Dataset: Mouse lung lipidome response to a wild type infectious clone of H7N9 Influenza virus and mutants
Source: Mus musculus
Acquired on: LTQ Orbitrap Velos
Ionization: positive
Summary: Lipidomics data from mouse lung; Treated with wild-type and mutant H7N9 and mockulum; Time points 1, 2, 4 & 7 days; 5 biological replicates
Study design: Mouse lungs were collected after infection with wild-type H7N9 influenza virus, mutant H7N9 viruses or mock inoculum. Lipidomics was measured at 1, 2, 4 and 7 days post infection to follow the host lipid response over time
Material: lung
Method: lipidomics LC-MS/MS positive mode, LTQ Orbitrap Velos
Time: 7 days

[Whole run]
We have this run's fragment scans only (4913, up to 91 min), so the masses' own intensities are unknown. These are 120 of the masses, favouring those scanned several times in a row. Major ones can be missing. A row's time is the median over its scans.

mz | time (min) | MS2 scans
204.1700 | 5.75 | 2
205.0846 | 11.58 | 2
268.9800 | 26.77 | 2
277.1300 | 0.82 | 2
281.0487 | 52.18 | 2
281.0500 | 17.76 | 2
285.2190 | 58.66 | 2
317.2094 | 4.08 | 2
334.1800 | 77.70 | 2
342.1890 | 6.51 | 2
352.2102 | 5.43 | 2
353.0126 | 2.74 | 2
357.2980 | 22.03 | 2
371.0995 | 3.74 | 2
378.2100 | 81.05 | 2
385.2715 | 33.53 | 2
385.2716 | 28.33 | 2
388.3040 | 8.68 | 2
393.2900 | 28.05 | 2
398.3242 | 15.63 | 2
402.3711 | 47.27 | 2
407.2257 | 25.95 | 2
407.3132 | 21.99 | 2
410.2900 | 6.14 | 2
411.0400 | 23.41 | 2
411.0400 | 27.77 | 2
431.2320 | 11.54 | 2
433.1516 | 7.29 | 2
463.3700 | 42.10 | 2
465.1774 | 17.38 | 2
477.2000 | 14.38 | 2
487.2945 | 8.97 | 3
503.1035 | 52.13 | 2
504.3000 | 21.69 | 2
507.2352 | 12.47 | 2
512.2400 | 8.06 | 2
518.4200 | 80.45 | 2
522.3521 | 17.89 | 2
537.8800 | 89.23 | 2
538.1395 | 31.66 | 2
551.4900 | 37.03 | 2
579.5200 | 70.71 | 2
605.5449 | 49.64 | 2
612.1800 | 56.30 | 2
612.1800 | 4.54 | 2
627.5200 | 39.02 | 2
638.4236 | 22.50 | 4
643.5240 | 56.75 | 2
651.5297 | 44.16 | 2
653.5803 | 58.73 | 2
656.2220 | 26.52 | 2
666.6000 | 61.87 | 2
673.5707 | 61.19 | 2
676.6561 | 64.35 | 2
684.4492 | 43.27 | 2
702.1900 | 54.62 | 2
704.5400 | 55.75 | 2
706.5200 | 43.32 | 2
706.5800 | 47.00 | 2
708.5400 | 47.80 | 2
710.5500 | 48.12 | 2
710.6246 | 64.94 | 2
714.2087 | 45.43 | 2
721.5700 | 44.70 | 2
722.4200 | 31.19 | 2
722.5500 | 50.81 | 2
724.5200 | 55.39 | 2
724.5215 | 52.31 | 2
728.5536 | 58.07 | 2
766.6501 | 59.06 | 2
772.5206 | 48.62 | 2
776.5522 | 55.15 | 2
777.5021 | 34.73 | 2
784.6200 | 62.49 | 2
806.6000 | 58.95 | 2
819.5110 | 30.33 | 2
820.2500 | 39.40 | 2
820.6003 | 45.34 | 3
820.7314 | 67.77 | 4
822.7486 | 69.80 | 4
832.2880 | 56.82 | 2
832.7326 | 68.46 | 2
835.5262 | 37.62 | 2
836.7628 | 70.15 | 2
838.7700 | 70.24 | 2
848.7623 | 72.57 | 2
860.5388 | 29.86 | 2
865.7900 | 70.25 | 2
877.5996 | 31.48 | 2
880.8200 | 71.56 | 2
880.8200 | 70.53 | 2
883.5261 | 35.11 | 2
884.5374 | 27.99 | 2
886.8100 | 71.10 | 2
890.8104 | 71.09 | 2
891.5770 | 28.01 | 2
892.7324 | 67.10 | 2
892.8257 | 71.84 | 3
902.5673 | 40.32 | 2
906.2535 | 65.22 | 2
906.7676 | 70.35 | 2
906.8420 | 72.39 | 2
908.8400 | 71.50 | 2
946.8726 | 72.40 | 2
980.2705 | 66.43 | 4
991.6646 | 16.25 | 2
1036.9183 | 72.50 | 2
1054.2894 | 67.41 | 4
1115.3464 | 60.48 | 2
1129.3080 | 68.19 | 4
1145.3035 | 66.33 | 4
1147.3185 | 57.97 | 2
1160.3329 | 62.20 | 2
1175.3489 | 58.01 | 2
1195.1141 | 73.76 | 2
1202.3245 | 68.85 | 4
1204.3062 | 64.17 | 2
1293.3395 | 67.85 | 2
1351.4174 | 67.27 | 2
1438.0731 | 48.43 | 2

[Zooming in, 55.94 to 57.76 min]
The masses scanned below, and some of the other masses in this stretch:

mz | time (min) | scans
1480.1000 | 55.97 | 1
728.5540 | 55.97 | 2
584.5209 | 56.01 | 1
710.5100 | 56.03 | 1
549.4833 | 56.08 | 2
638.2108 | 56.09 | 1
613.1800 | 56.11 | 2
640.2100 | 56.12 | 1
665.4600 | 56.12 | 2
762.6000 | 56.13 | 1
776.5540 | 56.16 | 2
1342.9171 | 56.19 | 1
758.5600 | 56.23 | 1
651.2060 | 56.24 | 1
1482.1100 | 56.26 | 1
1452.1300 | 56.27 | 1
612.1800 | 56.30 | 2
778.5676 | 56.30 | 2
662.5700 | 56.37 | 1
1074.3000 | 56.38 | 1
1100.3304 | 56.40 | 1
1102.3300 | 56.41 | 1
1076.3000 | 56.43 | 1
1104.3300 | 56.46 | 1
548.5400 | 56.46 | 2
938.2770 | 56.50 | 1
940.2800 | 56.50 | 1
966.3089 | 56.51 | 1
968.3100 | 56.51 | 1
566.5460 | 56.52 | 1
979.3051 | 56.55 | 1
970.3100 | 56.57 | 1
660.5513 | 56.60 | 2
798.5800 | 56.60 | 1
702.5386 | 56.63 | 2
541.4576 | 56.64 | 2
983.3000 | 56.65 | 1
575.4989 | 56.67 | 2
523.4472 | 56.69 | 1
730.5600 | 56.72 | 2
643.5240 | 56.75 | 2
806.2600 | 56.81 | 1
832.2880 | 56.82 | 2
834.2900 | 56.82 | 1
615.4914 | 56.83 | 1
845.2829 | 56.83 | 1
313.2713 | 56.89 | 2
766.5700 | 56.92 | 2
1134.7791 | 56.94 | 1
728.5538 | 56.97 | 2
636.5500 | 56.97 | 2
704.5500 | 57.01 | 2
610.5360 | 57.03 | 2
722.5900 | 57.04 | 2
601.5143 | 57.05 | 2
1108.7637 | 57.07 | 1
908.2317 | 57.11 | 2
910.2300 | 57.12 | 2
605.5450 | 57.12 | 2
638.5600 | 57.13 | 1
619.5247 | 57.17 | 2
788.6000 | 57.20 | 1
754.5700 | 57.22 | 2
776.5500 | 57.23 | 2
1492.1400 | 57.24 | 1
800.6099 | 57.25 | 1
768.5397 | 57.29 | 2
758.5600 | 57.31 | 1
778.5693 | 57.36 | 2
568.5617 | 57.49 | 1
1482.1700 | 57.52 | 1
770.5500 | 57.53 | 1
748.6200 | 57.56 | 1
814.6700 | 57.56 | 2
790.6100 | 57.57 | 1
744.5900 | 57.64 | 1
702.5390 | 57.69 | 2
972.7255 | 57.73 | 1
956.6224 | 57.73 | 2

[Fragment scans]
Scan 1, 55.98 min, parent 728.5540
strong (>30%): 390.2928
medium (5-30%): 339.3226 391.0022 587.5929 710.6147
Best ion formula, uncertain: C41H79NO7P+. This scan alone may not settle the call.

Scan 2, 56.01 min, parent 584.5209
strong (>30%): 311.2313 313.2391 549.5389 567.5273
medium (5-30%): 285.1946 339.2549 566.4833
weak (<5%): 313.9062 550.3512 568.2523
Best ion formula, uncertain: C35H70NO5+.

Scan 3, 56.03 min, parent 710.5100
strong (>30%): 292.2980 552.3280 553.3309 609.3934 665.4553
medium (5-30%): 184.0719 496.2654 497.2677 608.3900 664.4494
Ranked ion formulas (unconfirmed): C47H68NO4+ 0.32. Precursor loses C2H7N to 665.4553.

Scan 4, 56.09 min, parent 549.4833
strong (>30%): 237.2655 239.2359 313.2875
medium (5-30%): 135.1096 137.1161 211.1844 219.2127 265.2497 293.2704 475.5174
Composition C35H65O4+; not identified further. This scan alone may not settle the call.

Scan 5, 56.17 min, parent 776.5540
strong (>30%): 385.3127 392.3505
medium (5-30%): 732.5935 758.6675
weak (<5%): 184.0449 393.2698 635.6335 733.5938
A weak lead: PE 40:5, C45H80NO8P, [M+H-H2O]+.

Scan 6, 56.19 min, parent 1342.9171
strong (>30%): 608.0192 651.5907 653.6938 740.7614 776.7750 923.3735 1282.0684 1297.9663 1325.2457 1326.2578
Best ion formula, uncertain: C84H130NO8P2+. Another ion of the same compound would help confirm this. Some main peaks are unassigned, so the spectrum may be mixed.

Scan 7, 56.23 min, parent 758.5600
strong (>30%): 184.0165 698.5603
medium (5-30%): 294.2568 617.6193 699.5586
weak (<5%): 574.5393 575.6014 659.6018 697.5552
Best ion formula, uncertain: C40H82NNaO8P+. Another ion of the same compound would help confirm this.

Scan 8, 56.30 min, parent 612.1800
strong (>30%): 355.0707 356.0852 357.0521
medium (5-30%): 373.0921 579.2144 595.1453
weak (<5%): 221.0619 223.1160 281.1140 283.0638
Reads as siloxane background ion. This scan alone may not settle the call.

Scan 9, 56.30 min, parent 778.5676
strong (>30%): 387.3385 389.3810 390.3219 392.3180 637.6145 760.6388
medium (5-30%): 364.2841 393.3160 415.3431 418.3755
Best ion formula, uncertain: C45H81NO7P+. This scan alone may not settle the call.

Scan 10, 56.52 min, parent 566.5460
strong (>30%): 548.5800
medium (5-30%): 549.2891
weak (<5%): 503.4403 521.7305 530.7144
Composition C36H72NO3+; not identified further. This scan alone may not settle the call. Some main peaks are unassigned, so the spectrum may be mixed.

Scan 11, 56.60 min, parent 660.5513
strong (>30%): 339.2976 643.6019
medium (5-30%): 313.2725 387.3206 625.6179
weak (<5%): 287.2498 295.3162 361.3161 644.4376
Best ion formula, uncertain: C41H74NO5+. Some main peaks are unassigned, so the spectrum may be mixed.

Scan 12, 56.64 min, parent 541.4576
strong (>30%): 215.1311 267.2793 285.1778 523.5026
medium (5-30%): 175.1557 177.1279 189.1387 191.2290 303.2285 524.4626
Composition C36H61O3+; not identified further. This scan alone may not settle the call. Some main peaks are unassigned, so the spectrum may be mixed.

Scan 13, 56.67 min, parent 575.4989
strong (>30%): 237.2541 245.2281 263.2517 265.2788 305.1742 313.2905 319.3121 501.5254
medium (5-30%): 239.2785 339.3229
Composition C37H67O4+; not identified further. This scan alone may not settle the call.

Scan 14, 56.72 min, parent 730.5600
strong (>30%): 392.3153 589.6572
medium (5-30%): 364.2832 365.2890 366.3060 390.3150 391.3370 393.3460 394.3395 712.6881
Best ion formula, uncertain: C41H79NO7P+. The selected precursor is its M+2 isotope peak.

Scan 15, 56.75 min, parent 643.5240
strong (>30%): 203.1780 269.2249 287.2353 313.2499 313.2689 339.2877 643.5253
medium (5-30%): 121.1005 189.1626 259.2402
C41H71O5+; most likely C41H70O5 as [M+H]+. No structure assigned.

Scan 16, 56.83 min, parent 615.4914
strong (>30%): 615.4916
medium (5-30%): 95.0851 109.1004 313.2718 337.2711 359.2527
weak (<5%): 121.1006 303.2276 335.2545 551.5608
Peaks explained: 359.2527 C21H36NaO3+, 313.2718 C19H37O3+, 109.1004 C8H13+, 95.0851 C7H11+. C37H68NaO5+; most likely C37H68O5 as [M+Na]+. No structure assigned.

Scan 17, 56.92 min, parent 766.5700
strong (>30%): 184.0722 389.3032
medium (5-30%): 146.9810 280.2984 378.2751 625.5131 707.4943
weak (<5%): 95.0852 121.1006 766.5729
Peaks explained: 707.4943 C41H72O7P+, 389.3032 C25H41O3+, 280.2984 C19H38N+, 184.0722 C5H15NO4P+. Composition C44H81NO7P+; not identified further.

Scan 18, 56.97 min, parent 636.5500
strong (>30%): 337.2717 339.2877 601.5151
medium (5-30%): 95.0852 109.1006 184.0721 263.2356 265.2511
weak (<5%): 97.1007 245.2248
Fragment formulas: 601.5151 C39H69O4+, 339.2877 C21H39O3+, 337.2717 C21H37O3+. diacylglycerol; DG 18:1_18:2; C39H70O5; [M+NH4]+.

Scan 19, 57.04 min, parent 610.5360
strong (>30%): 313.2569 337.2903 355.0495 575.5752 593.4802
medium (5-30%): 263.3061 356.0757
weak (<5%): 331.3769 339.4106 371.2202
Composition C37H72NO5+; not identified further. This scan alone may not settle the call. Some main peaks are unassigned, so the spectrum may be mixed.

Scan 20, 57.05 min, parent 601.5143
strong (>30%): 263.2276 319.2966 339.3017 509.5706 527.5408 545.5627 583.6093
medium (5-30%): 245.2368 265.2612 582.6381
Best ion formula, uncertain: C39H69O4+. This scan alone may not settle the call. Some main peaks are unassigned, so the spectrum may be mixed.

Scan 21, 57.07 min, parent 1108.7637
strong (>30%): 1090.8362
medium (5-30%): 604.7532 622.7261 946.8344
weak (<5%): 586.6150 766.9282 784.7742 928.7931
Best ion formula, uncertain: C58H110NO18+. This scan alone may not settle the call. Some main peaks are unassigned, so the spectrum may be mixed.

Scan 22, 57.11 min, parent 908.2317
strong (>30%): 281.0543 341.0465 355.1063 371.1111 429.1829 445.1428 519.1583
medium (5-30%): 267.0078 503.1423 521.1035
Reads as siloxane background ion. This scan alone may not settle the call.

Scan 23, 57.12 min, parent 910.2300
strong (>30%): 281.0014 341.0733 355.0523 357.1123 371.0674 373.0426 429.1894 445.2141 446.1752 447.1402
Reads as siloxane background ion. This scan alone may not settle the call.

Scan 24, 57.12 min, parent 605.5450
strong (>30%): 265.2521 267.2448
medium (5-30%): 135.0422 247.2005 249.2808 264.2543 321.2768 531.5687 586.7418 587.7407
Peaks explained: 321.2768 C21H37O2+, 265.2521 C18H33O+. Best ion formula, uncertain: C39H73O4+.

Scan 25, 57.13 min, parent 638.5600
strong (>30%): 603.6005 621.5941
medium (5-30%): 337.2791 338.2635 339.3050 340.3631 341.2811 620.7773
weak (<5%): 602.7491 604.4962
Reads as inorganic or metal-containing ion.

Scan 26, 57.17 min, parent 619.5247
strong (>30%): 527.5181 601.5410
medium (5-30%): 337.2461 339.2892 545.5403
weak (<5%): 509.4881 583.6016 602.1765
Reads as inorganic or metal-containing ion.

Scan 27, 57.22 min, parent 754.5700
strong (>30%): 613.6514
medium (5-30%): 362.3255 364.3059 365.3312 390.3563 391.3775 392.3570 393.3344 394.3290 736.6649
Fragments: 394.3290 C24H44NO3+, 393.3344 C25H45O3+, 390.3563 C22H48NO4+, 362.3255 C20H44NO4+. Best ion formula, uncertain: C43H81NO7P+.

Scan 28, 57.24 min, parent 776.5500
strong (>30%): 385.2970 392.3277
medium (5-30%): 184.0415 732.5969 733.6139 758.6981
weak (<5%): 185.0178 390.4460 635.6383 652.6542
Composition C45H79NO7P+; not identified further. This scan alone may not settle the call.

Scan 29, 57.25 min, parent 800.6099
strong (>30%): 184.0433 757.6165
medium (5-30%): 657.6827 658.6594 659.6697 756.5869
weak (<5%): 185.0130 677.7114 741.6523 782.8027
Best ion formula, uncertain: C45H87NO8P+. This scan alone may not settle the call.

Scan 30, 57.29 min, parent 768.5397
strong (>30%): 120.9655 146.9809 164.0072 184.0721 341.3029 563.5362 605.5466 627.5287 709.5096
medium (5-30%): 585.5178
No annotation.

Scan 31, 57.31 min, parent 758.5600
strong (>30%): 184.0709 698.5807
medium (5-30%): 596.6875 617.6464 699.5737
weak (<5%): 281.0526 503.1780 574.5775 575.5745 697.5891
Lipid: PC 34:2 (C42H80NO8P, [M+H]+).

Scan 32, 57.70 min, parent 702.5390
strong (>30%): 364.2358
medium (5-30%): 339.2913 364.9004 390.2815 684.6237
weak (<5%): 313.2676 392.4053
Likely the lipid PE O-34:2 (C39H76NO7P, [M+H]+).

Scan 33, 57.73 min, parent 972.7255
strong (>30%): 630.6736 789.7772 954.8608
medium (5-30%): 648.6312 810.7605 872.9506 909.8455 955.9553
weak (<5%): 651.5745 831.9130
Best ion formula, uncertain: C54H102NO13+. This scan alone may not settle the call.

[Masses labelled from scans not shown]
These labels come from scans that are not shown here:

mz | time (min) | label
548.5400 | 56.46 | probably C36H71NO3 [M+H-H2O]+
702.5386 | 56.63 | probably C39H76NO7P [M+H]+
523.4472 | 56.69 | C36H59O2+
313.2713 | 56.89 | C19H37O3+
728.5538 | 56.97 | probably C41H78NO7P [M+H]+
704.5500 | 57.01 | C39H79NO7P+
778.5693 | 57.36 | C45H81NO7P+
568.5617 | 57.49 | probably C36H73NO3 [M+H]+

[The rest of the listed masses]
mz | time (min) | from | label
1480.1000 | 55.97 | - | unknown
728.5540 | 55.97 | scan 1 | tentatively C41H79NO7P+
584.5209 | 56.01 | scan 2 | tentatively C35H70NO5+
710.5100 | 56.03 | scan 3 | unknown
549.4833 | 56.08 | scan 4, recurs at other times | probably C35H65O4+ (perhaps background, or a peak's tail)
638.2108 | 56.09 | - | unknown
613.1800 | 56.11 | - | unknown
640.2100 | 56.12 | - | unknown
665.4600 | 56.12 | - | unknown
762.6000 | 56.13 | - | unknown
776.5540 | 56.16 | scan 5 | tentatively PE 40:5, C45H80NO8P [M+H-H2O]+
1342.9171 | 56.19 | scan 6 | tentatively C84H130NO8P2+ (the spectrum may be mixed)
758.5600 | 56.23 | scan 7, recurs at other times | tentatively C40H82NNaO8P+ (perhaps background, or a peak's tail)
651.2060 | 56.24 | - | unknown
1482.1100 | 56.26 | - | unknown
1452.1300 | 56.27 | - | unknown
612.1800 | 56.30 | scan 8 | probably a siloxane background ion
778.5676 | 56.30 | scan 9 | tentatively C45H81NO7P+
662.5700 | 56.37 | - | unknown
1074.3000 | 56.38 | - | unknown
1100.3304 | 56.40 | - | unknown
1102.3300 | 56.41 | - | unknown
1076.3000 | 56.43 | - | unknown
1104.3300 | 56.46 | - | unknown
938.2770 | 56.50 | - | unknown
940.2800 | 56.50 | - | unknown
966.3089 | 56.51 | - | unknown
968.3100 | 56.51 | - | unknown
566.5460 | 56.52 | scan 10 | probably C36H72NO3+ (the spectrum may be mixed)
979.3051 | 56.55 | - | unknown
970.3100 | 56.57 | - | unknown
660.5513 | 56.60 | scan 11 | tentatively C41H74NO5+ (the spectrum may be mixed)
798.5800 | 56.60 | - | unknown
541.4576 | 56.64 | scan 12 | probably C36H61O3+ (the spectrum may be mixed)
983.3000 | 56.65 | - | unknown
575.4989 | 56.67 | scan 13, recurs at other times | probably C37H67O4+ (perhaps background, or a peak's tail)
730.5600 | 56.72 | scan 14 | perhaps an isotope peak of C41H79NO7P+
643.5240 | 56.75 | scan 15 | probably C41H70O5 [M+H]+
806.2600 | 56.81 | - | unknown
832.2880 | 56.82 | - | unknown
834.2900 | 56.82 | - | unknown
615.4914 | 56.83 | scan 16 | probably C37H68O5 [M+Na]+
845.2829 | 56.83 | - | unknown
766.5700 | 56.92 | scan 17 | C44H81NO7P+
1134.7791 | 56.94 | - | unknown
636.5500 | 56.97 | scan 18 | DG 18:1_18:2, C39H70O5 [M+NH4]+
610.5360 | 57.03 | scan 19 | probably C37H72NO5+ (the spectrum may be mixed)
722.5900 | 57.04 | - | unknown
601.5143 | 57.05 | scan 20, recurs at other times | tentatively C39H69O4+ (the spectrum may be mixed) (perhaps background, or a peak's tail)
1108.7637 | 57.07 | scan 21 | tentatively C58H110NO18+ (the spectrum may be mixed)
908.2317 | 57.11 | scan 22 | probably a siloxane background ion
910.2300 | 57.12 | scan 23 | probably a siloxane background ion
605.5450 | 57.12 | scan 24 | tentatively C39H73O4+
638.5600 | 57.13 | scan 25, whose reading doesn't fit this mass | unknown
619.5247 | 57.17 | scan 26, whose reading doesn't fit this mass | unknown
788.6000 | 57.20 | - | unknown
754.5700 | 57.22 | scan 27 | tentatively C43H81NO7P+
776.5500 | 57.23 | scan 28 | probably C45H79NO7P+
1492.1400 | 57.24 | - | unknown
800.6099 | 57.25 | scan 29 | tentatively C45H87NO8P+
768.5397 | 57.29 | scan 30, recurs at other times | unknown (perhaps background, or a peak's tail)
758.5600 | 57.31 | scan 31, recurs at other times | PC 34:2, C42H80NO8P [M+H]+ (perhaps background, or a peak's tail)
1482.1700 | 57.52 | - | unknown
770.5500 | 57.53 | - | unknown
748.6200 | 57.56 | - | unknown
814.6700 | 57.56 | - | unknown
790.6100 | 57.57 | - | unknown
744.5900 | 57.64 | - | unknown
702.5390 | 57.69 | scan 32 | likely PE O-34:2, C39H76NO7P [M+H]+
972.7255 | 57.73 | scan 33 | tentatively C54H102NO13+
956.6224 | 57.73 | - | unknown